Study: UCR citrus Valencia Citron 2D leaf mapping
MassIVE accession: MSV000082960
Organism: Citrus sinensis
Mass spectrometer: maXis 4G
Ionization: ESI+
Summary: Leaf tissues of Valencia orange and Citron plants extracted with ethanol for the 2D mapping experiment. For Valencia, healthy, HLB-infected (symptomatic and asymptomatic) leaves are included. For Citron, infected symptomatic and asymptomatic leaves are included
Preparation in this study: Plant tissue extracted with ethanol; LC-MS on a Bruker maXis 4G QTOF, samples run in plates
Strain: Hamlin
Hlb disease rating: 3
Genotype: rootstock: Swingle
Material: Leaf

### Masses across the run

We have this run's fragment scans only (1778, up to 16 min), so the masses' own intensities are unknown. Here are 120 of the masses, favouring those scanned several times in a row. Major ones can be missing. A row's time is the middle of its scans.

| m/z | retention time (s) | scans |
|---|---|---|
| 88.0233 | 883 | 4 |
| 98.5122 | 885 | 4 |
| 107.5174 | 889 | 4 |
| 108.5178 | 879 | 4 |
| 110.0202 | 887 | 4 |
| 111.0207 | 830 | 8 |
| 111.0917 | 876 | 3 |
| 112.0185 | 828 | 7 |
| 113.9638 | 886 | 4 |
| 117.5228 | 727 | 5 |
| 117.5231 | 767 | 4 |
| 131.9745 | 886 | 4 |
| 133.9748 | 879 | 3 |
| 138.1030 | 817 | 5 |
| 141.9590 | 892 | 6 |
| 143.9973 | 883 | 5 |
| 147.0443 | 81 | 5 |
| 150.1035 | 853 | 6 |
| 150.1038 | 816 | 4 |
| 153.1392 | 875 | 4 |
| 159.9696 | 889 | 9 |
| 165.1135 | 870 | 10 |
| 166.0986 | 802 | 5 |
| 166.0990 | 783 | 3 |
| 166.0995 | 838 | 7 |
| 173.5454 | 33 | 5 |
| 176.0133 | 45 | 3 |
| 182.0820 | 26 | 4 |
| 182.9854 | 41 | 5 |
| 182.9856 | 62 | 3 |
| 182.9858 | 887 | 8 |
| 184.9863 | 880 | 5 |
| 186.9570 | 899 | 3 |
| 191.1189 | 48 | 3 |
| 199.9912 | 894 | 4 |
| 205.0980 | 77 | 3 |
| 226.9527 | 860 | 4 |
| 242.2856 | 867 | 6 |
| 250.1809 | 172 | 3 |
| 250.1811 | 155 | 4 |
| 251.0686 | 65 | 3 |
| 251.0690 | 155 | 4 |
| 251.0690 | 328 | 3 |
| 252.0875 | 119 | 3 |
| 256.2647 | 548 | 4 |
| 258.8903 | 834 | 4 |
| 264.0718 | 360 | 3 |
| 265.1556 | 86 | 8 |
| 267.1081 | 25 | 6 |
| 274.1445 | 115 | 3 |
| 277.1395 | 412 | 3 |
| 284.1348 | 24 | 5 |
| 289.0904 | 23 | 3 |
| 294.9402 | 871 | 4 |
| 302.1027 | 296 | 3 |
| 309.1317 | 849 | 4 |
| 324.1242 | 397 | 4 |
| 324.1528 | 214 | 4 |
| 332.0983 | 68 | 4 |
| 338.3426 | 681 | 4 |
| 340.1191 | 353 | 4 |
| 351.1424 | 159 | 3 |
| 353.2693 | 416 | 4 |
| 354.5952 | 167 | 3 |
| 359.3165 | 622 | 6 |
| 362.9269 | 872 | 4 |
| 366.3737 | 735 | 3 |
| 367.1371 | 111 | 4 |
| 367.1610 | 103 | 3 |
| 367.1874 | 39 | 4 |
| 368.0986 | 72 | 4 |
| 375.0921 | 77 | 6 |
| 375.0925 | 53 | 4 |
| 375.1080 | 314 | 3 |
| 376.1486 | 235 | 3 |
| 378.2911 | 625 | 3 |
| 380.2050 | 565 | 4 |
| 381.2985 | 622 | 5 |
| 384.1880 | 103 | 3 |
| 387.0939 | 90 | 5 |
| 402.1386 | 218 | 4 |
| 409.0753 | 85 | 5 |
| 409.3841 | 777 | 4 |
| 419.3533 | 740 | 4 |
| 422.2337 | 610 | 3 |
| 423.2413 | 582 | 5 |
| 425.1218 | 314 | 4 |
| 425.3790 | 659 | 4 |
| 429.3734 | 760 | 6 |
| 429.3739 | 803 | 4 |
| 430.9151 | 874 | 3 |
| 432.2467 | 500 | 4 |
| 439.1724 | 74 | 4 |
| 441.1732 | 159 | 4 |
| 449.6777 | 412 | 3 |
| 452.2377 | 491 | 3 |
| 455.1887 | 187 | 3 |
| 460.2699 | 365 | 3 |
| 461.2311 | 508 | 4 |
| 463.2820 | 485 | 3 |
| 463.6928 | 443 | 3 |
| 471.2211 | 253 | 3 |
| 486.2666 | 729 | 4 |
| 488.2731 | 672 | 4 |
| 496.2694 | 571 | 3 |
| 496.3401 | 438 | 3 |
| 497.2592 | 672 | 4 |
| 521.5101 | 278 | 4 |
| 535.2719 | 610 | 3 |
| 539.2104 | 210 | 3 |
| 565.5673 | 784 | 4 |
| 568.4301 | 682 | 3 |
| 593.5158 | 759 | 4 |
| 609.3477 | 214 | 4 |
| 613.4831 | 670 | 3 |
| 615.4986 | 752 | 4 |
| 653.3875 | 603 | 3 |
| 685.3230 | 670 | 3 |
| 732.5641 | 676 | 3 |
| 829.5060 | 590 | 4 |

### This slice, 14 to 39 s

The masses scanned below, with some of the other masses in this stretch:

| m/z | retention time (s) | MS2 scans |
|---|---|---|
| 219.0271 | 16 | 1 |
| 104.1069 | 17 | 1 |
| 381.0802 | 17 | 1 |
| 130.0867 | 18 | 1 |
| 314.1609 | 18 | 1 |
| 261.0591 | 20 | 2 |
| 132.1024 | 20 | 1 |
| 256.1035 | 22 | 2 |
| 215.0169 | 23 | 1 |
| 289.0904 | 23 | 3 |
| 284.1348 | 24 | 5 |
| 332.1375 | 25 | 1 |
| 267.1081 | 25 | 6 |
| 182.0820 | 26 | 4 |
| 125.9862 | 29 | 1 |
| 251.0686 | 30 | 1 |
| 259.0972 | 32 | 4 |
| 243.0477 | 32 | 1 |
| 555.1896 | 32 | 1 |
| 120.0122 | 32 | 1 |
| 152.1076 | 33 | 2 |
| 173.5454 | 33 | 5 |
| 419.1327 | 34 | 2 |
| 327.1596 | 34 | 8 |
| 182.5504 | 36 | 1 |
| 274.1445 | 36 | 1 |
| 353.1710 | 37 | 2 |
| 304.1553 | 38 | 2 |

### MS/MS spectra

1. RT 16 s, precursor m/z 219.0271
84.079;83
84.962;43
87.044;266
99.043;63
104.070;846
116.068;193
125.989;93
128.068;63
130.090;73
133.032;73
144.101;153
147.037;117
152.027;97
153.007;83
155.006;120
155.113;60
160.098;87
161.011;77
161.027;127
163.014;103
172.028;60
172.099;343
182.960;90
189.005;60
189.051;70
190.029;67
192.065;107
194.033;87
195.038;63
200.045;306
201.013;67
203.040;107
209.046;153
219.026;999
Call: No formula scored well. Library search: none.

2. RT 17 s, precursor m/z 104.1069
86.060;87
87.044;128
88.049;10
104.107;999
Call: Tentative composition C5H14NO+.

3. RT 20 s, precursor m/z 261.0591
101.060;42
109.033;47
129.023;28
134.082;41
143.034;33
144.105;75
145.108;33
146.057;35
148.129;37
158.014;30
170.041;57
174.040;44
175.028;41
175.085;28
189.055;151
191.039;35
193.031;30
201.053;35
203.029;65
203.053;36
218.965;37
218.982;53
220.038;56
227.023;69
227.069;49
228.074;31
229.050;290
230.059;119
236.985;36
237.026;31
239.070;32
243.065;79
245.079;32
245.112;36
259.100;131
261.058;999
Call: Tentative composition C8H14NaO8+. Another ion of the same compound would help confirm this.

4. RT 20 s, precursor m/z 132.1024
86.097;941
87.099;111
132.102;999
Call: [M+H]+ of C6H13NO2; a weak lead is Leucine, CC(C)CC(N)C(=O)O or something close to it.
Annotated peaks:
  86.097 C5H12N+
  132.102 C6H14NO2+ precursor

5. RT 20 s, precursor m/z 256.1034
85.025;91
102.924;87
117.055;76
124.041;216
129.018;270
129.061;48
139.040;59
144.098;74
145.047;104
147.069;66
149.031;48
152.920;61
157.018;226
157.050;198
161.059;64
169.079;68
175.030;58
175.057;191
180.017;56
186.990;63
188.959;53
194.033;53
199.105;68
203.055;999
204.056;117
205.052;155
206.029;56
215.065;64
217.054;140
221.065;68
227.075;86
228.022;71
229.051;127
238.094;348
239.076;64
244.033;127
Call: Composition C8H18NO8+; not identified further. A better scan would help confirm this.
Annotated peaks:
  117.055 C5H9O3+
  129.018 C5H5O4+
  139.040 C7H7O3+
  157.050 C7H9O4+
  203.055 C8H11O6+
  221.065 C8H13O7+
  227.075 C7H15O8+
  238.094 C8H16NO7+
  239.076 C8H15O8+

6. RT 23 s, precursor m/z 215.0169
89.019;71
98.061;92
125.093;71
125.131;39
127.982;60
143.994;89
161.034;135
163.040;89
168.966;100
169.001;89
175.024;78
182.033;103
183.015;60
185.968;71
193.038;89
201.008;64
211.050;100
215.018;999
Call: Tentative composition C6H8NaO7+. Another ion of the same compound would help confirm this.

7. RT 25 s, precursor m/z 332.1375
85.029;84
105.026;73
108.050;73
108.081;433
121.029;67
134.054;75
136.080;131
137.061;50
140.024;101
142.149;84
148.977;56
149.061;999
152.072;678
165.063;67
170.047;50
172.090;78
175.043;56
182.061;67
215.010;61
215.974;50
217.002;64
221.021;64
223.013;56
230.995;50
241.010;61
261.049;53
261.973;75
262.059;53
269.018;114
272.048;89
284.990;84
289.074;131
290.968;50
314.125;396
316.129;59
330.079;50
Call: Neutral losses: H2O to 314.125, C6H12O6 to 152.072. Small ions: 108.081 C7H10N+, 85.029 C4H5O2+. No formula scored well. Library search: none.

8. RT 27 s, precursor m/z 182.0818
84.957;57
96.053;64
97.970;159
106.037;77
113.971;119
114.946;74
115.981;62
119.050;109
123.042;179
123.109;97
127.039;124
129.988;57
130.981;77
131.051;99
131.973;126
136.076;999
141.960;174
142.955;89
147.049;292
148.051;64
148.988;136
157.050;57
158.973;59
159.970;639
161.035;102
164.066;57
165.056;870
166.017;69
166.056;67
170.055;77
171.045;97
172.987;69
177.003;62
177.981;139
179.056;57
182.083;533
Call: Neutral losses: NH3 to 165.056, CH2O2 to 136.076. No formula scored well. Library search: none.

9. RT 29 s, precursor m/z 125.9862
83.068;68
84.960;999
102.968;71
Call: Reads as calcium adduct ion (CaC3H4NO2+). A better scan would help confirm this.

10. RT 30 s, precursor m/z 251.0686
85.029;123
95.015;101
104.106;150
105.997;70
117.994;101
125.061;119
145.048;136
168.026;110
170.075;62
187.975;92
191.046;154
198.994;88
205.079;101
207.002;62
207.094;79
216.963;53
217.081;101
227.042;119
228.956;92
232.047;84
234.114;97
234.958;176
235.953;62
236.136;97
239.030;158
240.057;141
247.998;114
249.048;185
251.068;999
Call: Composition C14H12NaO3+; not identified further. Another ion of the same compound would help confirm this. Some main peaks are unassigned, so the spectrum may be mixed.

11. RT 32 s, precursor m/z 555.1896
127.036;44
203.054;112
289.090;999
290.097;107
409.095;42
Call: Tentative composition C20H36NaO16+.
Annotated peaks:
  127.036 C4H8NaO3+
  203.054 C8H11O6+
  409.095 C13H22NaO13+

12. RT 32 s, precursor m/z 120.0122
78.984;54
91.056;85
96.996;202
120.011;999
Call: Reads as calcium adduct ion (CaC5H6N+).

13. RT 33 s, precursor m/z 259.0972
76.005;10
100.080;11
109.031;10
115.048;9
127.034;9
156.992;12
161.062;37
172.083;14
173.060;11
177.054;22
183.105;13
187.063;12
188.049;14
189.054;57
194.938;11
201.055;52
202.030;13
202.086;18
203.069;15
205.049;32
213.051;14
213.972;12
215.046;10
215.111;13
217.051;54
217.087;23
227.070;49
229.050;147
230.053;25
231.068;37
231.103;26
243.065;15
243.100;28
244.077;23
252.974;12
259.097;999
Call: Likely formula C15H14O4 ([M+H]+, ion C15H15O4+).
Annotated peaks:
  173.060 C11H9O2+
  177.054 C10H9O3+
  189.054 C11H9O3+
  201.055 C12H9O3+
  203.069 C12H11O3+
  205.049 C11H9O4+
  217.051 C12H9O4+
  217.087 C13H13O3+
  227.070 C14H11O3+
  229.050 C13H9O4+
  231.103 C14H15O3+
  243.065 C14H11O4+
  259.097 C15H15O4+ precursor
Structure candidates for C15H14O4 [M+H]+, most likely first:
  Xanthoxyletin, COc1c2c(cc3oc(=O)ccc13)OC(C)(C)C=C2: 24%
  5-Methoxyseselin, COc1cc2c(c3oc(=O)ccc13)C=CC(C)(C)O2: 7%
  none of these: 69%

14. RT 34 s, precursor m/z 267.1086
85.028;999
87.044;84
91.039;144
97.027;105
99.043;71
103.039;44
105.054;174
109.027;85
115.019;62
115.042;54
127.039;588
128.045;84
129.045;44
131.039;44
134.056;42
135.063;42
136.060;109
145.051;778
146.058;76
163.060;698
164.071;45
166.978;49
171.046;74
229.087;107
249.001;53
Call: Tentative composition C10H19O8+.
Annotated peaks:
  85.028 C4H5O2+
  87.044 C4H7O2+
  91.039 C3H7O3+
  97.027 C5H5O2+
  99.043 C5H7O2+
  103.039 C4H7O3+
  105.054 C4H9O3+
  109.027 C6H5O2+
  127.039 C6H7O3+
  145.051 C6H9O4+
  163.060 C6H11O5+

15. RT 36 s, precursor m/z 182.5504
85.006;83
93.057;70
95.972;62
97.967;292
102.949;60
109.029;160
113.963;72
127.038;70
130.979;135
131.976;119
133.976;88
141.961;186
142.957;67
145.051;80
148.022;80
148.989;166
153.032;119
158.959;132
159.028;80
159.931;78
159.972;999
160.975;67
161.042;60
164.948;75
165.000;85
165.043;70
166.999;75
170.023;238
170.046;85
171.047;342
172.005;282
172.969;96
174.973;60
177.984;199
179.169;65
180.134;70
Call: Reads as inorganic or metal-containing ion. A better scan would help confirm this.

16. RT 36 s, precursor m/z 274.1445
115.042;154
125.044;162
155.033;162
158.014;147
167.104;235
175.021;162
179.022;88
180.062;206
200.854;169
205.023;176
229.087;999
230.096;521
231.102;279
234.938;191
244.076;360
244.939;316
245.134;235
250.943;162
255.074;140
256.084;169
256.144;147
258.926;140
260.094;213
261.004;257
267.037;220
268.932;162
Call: Tentative composition C16H20NO3+. Some main peaks are unassigned, so the spectrum may be mixed.

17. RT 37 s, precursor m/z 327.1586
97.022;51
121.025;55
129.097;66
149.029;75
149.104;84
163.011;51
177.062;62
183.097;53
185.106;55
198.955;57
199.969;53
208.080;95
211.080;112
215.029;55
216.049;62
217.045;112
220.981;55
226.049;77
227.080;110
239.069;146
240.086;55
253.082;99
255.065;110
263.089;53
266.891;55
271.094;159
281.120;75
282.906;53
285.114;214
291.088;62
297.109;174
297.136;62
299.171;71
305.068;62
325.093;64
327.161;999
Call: Composition C20H23O4+; not identified further.

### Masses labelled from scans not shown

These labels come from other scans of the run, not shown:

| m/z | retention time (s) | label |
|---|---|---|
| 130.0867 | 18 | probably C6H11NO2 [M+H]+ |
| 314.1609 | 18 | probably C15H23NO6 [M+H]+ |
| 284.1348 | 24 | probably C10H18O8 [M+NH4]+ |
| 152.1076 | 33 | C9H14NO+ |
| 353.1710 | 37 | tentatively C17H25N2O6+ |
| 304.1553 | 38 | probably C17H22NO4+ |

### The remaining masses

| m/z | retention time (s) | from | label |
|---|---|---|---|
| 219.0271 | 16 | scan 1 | unassigned |
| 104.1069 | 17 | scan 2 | tentatively C5H14NO+ |
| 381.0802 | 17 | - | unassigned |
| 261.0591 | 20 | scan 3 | tentatively C8H14NaO8+ |
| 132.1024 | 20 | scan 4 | tentatively Leucine or an isomer, C6H13NO2 [M+H]+ |
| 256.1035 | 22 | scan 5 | probably C8H18NO8+ |
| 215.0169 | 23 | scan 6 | tentatively C6H8NaO7+ |
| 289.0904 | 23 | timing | probably [M+Na]+ of the molecule that gives 284.1348 (C10H18O8) |
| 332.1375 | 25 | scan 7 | unassigned |
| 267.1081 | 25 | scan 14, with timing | probably [M+H]+ of the molecule that gives 284.1348 (C10H18O8) |
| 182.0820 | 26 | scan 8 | unassigned |
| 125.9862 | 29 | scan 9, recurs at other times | probably a calcium adduct ion (perhaps background, or a peak's tail) |
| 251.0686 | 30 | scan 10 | probably C14H12NaO3+ (the spectrum may be mixed) |
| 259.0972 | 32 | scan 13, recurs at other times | probably C15H14O4 [M+H]+ (perhaps background, or a peak's tail) |
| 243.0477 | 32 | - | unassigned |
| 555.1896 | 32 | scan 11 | tentatively C20H36NaO16+ |
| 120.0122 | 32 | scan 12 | probably a calcium adduct ion |
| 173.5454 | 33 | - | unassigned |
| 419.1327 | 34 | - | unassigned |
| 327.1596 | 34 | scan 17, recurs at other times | probably C20H23O4+ (perhaps background, or a peak's tail) |
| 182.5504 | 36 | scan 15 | probably an inorganic or metal-containing ion |
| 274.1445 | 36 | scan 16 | tentatively C16H20NO3+ (the spectrum may be mixed) |

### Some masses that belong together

- At 24 s, 3 masses probably come from one molecule, C10H18O8: 284.1348 [M+NH4]+, 267.1081 [M+H]+ and 289.0904 [M+Na]+.